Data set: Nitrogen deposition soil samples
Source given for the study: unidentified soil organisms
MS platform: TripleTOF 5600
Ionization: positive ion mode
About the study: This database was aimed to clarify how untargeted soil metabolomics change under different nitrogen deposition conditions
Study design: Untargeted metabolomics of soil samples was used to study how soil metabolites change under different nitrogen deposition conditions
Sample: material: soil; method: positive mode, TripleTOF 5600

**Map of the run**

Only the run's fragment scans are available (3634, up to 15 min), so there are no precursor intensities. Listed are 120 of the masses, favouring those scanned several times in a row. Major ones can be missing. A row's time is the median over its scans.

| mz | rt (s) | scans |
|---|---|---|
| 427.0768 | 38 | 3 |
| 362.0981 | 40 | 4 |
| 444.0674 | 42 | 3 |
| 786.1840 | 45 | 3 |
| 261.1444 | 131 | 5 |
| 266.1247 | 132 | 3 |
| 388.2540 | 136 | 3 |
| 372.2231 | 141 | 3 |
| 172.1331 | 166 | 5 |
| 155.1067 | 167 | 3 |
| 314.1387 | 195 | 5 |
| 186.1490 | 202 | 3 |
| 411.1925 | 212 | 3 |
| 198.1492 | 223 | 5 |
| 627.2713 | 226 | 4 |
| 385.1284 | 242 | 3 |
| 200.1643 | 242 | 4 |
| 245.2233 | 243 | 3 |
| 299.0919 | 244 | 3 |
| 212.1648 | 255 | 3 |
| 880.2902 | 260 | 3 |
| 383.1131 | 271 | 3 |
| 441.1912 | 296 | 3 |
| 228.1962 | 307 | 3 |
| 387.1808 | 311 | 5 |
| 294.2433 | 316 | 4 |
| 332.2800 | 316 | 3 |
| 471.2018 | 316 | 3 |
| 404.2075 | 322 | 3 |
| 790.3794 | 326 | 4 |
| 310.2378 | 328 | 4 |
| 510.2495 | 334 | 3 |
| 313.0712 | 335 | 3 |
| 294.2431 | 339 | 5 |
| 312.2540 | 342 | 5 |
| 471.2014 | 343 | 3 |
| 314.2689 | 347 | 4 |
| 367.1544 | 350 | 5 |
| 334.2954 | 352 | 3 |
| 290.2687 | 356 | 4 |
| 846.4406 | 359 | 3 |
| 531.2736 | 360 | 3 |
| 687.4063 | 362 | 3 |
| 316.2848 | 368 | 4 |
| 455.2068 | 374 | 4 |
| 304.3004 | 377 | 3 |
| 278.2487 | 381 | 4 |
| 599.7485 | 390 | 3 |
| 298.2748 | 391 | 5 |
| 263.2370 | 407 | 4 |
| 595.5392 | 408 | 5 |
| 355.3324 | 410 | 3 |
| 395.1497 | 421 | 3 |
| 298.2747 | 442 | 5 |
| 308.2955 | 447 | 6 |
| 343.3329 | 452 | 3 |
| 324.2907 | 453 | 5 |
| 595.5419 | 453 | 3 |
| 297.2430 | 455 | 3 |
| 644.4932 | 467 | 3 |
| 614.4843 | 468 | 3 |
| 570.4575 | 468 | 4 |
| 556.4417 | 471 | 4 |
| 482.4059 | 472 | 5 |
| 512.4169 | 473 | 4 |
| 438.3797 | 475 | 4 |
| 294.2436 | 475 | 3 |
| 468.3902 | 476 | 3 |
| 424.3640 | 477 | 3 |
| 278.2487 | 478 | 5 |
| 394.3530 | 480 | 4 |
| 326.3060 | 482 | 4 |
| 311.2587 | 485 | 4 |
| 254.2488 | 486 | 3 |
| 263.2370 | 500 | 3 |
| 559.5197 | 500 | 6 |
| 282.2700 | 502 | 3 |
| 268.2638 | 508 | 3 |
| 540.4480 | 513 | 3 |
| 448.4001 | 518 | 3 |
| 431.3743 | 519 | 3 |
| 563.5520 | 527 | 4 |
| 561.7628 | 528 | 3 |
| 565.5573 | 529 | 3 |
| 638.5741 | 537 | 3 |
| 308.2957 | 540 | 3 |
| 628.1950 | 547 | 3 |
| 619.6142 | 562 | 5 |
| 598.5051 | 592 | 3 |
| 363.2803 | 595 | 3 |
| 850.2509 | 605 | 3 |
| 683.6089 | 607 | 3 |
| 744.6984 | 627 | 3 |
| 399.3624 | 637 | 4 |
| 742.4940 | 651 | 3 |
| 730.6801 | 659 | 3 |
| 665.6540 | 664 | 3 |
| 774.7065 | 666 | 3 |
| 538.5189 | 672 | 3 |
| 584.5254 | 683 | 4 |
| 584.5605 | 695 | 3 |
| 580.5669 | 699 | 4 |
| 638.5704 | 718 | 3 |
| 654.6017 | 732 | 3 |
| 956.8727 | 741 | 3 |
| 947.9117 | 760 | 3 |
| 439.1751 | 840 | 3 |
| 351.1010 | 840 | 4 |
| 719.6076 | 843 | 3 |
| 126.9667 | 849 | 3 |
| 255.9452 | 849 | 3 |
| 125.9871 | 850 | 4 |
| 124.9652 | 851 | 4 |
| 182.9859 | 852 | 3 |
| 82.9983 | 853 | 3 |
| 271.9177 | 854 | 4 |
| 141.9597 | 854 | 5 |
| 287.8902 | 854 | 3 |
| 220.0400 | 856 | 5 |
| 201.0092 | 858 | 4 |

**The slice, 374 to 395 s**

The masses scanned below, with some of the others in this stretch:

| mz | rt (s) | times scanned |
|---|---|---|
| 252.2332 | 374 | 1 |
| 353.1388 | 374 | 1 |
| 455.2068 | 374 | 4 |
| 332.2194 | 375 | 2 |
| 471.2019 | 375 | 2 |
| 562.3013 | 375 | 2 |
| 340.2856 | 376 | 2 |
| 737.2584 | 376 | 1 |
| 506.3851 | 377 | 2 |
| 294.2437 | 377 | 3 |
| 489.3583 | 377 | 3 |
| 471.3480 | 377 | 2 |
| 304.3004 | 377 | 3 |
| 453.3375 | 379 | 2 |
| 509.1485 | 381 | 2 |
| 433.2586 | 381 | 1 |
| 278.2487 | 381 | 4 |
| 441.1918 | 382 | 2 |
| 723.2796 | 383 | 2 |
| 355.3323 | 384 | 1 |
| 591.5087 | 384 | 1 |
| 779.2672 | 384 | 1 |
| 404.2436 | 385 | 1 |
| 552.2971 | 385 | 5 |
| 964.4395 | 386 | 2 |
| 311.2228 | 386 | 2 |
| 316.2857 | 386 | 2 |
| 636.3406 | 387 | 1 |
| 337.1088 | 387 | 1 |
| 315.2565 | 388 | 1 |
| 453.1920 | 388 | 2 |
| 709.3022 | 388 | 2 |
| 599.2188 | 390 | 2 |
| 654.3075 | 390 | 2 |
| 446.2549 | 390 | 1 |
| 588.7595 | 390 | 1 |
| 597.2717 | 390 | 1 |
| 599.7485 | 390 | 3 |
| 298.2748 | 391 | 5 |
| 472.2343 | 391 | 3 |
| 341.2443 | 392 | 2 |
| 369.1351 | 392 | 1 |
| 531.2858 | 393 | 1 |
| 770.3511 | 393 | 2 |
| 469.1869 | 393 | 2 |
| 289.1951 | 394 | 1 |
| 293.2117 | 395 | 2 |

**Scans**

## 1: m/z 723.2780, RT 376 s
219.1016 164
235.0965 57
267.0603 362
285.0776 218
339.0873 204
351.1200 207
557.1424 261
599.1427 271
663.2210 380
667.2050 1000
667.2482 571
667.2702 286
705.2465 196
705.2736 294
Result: No formula scored well. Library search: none.

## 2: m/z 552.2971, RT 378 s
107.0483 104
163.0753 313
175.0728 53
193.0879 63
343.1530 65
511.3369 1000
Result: Tentative composition C32H42NO7+. This scan alone may not settle the call. Much of the strong signal is not assigned to this ion.

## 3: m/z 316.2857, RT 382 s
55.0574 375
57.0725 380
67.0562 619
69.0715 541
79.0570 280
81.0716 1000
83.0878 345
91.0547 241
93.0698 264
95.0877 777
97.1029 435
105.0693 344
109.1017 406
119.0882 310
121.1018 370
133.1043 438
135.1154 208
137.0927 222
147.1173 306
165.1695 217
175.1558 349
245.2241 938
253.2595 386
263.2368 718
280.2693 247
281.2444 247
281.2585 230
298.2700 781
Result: Tentative composition C18H38NO3+.

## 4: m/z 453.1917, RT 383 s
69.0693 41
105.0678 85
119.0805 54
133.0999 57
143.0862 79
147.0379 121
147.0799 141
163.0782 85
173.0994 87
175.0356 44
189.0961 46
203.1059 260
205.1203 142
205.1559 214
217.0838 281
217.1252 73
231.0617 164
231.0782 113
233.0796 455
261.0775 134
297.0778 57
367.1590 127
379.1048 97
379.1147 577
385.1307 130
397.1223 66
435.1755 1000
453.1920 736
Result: Composition C26H29O7+; not identified further. This scan alone may not settle the call.

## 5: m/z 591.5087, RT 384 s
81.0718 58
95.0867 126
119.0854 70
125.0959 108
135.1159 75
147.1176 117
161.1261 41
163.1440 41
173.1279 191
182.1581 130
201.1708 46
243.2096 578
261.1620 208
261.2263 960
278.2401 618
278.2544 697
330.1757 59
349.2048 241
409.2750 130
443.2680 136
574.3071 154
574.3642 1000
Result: Tentative composition C36H67N2O4+. This scan alone may not settle the call. Much of the strong signal is not assigned to this ion.

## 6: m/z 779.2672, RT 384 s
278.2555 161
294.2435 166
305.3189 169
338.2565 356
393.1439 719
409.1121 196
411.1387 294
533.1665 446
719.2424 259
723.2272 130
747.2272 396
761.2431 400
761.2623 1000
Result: Precursor loses H2O to 761.2623, C2H4O2 to 719.2424. No formula scored well. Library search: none.

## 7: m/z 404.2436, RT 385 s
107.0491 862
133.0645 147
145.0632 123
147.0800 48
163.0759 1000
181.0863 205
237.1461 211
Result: Composition C23H34NO5+; not identified further.
Peak formulas, by exact mass:
m/z 181.0863 C10H13O3+
m/z 163.0759 C10H11O2+
m/z 147.0800 C10H11O+
m/z 133.0645 C9H9O+
m/z 107.0491 C7H7O+

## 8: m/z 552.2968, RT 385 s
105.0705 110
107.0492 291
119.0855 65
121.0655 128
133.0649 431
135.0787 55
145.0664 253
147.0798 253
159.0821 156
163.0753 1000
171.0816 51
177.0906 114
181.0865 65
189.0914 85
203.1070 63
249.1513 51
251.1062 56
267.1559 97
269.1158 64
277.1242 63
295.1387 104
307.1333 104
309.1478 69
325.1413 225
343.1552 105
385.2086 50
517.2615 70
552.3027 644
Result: Tentative composition C32H42NO7+.
Peak formulas, by exact mass:
m/z 552.3027 C32H42NO7+ precursor
m/z 517.2615 C32H37O6+
m/z 343.1552 C20H23O5+
m/z 325.1413 C20H21O4+
m/z 309.1478 C20H21O3+
m/z 307.1333 C20H19O3+
m/z 277.1242 C19H17O2+
m/z 269.1158 C17H17O3+
m/z 251.1062 C17H15O2+
m/z 203.1070 C13H15O2+
m/z 189.0914 C12H13O2+
m/z 181.0865 C10H13O3+
m/z 177.0906 C11H13O2+
m/z 171.0816 C12H11O+
m/z 163.0753 C10H11O2+
m/z 159.0821 C11H11O+
m/z 147.0798 C10H11O+
m/z 145.0664 C10H9O+
m/z 133.0649 C9H9O+
m/z 121.0655 C8H9O+
m/z 119.0855 C9H11+
m/z 107.0492 C7H7O+
m/z 105.0705 C8H9+

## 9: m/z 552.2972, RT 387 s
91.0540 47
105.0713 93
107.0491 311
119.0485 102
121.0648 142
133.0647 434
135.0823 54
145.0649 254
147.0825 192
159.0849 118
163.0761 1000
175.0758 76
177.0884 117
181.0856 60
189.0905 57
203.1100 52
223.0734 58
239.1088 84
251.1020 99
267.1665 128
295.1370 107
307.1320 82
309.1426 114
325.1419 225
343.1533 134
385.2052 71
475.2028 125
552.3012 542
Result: Tentative composition C32H42NO7+.
Peak formulas, by exact mass:
m/z 552.3012 C32H42NO7+ precursor
m/z 343.1533 C20H23O5+
m/z 325.1419 C20H21O4+
m/z 307.1320 C20H19O3+
m/z 239.1088 C16H15O2+
m/z 189.0905 C12H13O2+
m/z 181.0856 C10H13O3+
m/z 175.0758 C11H11O2+
m/z 163.0761 C10H11O2+
m/z 145.0649 C10H9O+
m/z 135.0823 C9H11O+
m/z 133.0647 C9H9O+
m/z 121.0648 C8H9O+
m/z 119.0485 C8H7O+
m/z 107.0491 C7H7O+
m/z 105.0713 C8H9+
m/z 91.0540 C7H7+

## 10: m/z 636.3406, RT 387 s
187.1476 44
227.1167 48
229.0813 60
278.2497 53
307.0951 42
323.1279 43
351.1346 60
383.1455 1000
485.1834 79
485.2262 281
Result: Tentative formulas, best first: C33H50NO11+ 0.16. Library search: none.

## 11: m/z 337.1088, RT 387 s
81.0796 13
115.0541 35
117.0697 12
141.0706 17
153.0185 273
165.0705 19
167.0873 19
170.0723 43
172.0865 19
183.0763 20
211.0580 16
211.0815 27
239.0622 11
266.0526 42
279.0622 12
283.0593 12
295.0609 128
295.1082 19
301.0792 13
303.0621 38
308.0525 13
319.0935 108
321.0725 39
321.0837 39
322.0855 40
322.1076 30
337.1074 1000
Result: Ion C20H17O5+, likely [M+H]+ of C20H16O5; structure open. Likely class: Isoflavonoids.
Peak formulas, by exact mass:
m/z 337.1074 C20H17O5+ precursor
m/z 295.0609 C17H11O5+
m/z 283.0593 C16H11O5+
m/z 167.0873 C13H11+
m/z 165.0705 C13H9+
m/z 153.0185 C7H5O4+
m/z 141.0706 C11H9+
m/z 117.0697 C9H9+
m/z 115.0541 C9H7+

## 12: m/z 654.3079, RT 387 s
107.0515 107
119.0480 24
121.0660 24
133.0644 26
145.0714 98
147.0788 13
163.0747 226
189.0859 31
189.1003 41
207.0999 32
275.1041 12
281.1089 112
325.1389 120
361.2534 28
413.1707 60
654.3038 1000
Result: Tentative composition C39H44NO8+. This scan alone may not settle the call.
Peak formulas, by exact mass:
m/z 654.3038 C39H44NO8+ precursor
m/z 361.2534 C26H33O+
m/z 207.0999 C12H15O3+
m/z 163.0747 C10H11O2+
m/z 133.0644 C9H9O+
m/z 121.0660 C8H9O+
m/z 119.0480 C8H7O+

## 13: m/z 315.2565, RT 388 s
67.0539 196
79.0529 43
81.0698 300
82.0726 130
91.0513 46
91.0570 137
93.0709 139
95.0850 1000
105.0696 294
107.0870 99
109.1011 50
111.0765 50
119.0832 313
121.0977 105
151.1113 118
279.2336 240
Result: Tentative composition C18H35O4+. This scan alone may not settle the call.
Peak formulas, by exact mass:
m/z 279.2336 C18H31O2+
m/z 151.1113 C10H15O+
m/z 109.1011 C8H13+
m/z 107.0870 C8H11+
m/z 105.0696 C8H9+
m/z 95.0850 C7H11+
m/z 93.0709 C7H9+
m/z 81.0698 C6H9+
m/z 79.0529 C6H7+
m/z 67.0539 C5H7+

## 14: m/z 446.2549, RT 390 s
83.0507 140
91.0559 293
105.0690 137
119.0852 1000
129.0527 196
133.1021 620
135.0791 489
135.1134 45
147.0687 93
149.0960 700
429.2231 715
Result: Ion C25H36NO6+, likely [M+NH4]+ of C25H32O6; structure open.
Chance of each structure for C25H32O6 [M+NH4]+:
Cc1ccc(C2OC3COC(c4ccc(C(C)C)cc4)OC3C(C(O)CO)O2)cc1C (12%)
Cc1ccc(C2OCC3OC(c4ccc(C(C)C)cc4)OC(C(O)CO)C3O2)cc1C (4%)
none of these (84%)
Peak formulas, by exact mass:
m/z 149.0960 C10H13O+
m/z 133.1021 C10H13+
m/z 119.0852 C9H11+
m/z 105.0690 C8H9+
m/z 91.0559 C7H7+
m/z 83.0507 C5H7O+

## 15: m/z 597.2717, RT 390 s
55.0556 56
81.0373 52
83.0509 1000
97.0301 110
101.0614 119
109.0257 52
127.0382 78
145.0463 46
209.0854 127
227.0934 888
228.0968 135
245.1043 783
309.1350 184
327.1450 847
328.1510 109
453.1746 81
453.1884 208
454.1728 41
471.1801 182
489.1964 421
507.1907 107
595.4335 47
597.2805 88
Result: Fragments with one fitting formula: 101.0614 C5H9O2+, 97.0301 C5H5O2+, 83.0509 C5H7O+, 55.0556 C4H7+. No formula scored well. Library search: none.

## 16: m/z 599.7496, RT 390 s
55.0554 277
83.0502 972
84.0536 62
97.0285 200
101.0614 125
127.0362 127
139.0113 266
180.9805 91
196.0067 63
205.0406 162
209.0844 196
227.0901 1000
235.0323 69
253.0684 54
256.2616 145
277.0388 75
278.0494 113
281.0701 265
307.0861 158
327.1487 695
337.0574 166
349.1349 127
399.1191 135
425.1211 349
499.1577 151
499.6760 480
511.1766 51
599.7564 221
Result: Fragments with one fitting formula: 101.0614 C5H9O2+, 55.0554 C4H7+. No formula scored well. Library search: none.

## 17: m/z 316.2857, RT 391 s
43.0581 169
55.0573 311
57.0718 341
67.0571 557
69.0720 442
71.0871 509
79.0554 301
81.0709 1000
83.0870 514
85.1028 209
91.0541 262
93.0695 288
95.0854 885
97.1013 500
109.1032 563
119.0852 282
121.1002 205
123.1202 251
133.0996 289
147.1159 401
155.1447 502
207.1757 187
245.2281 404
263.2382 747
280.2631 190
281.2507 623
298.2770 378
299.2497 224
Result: Composition C18H38NO3+; not identified further.
Peak formulas, by exact mass:
m/z 298.2770 C18H36NO2+
m/z 281.2507 C18H33O2+
m/z 280.2631 C18H34NO+
m/z 263.2382 C18H31O+
m/z 245.2281 C18H29+
m/z 155.1447 C10H19O+
m/z 147.1159 C11H15+
m/z 121.1002 C9H13+
m/z 119.0852 C9H11+
m/z 97.1013 C7H13+
m/z 95.0854 C7H11+
m/z 93.0695 C7H9+
m/z 91.0541 C7H7+
m/z 85.1028 C6H13+
m/z 83.0870 C6H11+
m/z 81.0709 C6H9+
m/z 79.0554 C6H7+
m/z 71.0871 C5H11+

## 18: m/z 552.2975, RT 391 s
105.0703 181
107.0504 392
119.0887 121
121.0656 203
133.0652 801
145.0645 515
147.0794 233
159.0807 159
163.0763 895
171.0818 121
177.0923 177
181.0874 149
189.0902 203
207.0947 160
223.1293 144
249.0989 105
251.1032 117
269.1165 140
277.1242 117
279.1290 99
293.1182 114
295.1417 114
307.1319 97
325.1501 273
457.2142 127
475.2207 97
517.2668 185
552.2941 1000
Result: Tentative composition C32H42NO7+. This scan alone may not settle the call.
Peak formulas, by exact mass:
m/z 552.2941 C32H42NO7+ precursor
m/z 307.1319 C20H19O3+
m/z 293.1182 C19H17O3+
m/z 277.1242 C19H17O2+
m/z 269.1165 C17H17O3+
m/z 249.0989 C10H17O7+
m/z 189.0902 C12H13O2+
m/z 181.0874 C10H13O3+
m/z 177.0923 C11H13O2+
m/z 171.0818 C12H11O+
m/z 163.0763 C10H11O2+
m/z 159.0807 C11H11O+
m/z 147.0794 C10H11O+
m/z 145.0645 C10H9O+
m/z 133.0652 C9H9O+
m/z 121.0656 C8H9O+
m/z 107.0504 C7H7O+
m/z 105.0703 C8H9+

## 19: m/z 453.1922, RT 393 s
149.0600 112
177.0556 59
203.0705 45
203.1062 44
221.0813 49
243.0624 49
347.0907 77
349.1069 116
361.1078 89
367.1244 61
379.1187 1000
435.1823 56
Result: Composition C26H29O7+; not identified further. Possibly formed in the source.
Peak formulas, by exact mass:
m/z 435.1823 C26H27O6+
m/z 379.1187 C22H19O6+
m/z 349.1069 C21H17O5+
m/z 221.0813 C12H13O4+
m/z 203.1062 C13H15O2+
m/z 203.0705 C12H11O3+
m/z 177.0556 C10H9O3+
m/z 149.0600 C9H9O2+

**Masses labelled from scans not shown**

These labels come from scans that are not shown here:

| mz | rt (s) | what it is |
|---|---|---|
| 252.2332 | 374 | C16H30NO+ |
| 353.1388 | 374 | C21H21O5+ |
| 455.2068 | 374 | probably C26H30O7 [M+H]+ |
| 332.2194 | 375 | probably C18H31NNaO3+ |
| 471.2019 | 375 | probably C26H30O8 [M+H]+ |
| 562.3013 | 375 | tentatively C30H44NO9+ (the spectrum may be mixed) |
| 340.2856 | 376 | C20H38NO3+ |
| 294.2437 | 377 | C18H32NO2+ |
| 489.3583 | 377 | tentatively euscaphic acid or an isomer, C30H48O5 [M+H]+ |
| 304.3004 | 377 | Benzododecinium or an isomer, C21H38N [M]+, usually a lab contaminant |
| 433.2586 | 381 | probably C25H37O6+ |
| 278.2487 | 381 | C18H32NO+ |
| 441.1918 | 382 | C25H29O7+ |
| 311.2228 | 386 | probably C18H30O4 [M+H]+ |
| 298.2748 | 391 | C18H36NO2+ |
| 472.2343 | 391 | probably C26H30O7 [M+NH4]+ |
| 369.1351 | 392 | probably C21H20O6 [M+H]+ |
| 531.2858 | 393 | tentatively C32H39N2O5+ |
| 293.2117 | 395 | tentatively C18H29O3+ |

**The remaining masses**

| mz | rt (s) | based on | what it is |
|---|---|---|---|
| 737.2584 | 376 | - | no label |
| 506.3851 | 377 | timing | probably [M+NH4]+ of the molecule that gives 489.3583 (tentatively euscaphic acid or an isomer) |
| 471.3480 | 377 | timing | probably [M+H-H2O]+ of the molecule that gives 489.3583 (tentatively euscaphic acid or an isomer) |
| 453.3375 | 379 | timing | probably [M+H-2H2O]+ of the molecule that gives 489.3583 (tentatively euscaphic acid or an isomer) |
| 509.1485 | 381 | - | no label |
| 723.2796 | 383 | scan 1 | no label |
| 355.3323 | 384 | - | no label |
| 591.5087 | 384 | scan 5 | tentatively C36H67N2O4+ (the spectrum may be mixed) |
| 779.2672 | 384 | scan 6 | no label |
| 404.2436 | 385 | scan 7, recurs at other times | C23H34NO5+ (perhaps background, or a peak's tail) |
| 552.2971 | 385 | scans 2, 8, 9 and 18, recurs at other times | tentatively C32H42NO7+ (the spectrum may be mixed) (perhaps background, or a peak's tail) |
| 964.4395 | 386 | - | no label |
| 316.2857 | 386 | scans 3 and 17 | tentatively C18H38NO3+ |
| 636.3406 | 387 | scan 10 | no label |
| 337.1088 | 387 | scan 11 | probably C20H16O5 [M+H]+ |
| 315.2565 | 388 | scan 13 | tentatively C18H35O4+ |
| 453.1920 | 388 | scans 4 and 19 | probably C26H29O7+ |
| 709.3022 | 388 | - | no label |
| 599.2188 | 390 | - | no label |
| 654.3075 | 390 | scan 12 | tentatively C39H44NO8+ |
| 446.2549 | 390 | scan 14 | probably C25H32O6 [M+NH4]+ |
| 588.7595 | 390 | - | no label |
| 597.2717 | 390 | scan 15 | no label |
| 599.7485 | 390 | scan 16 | no label |
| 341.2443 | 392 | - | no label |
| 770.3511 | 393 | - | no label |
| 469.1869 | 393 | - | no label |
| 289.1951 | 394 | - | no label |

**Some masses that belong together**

- At 377 s, 4 masses probably come from one molecule, tentatively euscaphic acid or an isomer (C30H48O5): 489.3583 [M+H]+, 506.3851 [M+NH4]+, 471.3480 [M+H-H2O]+ and 453.3375 [M+H-2H2O]+.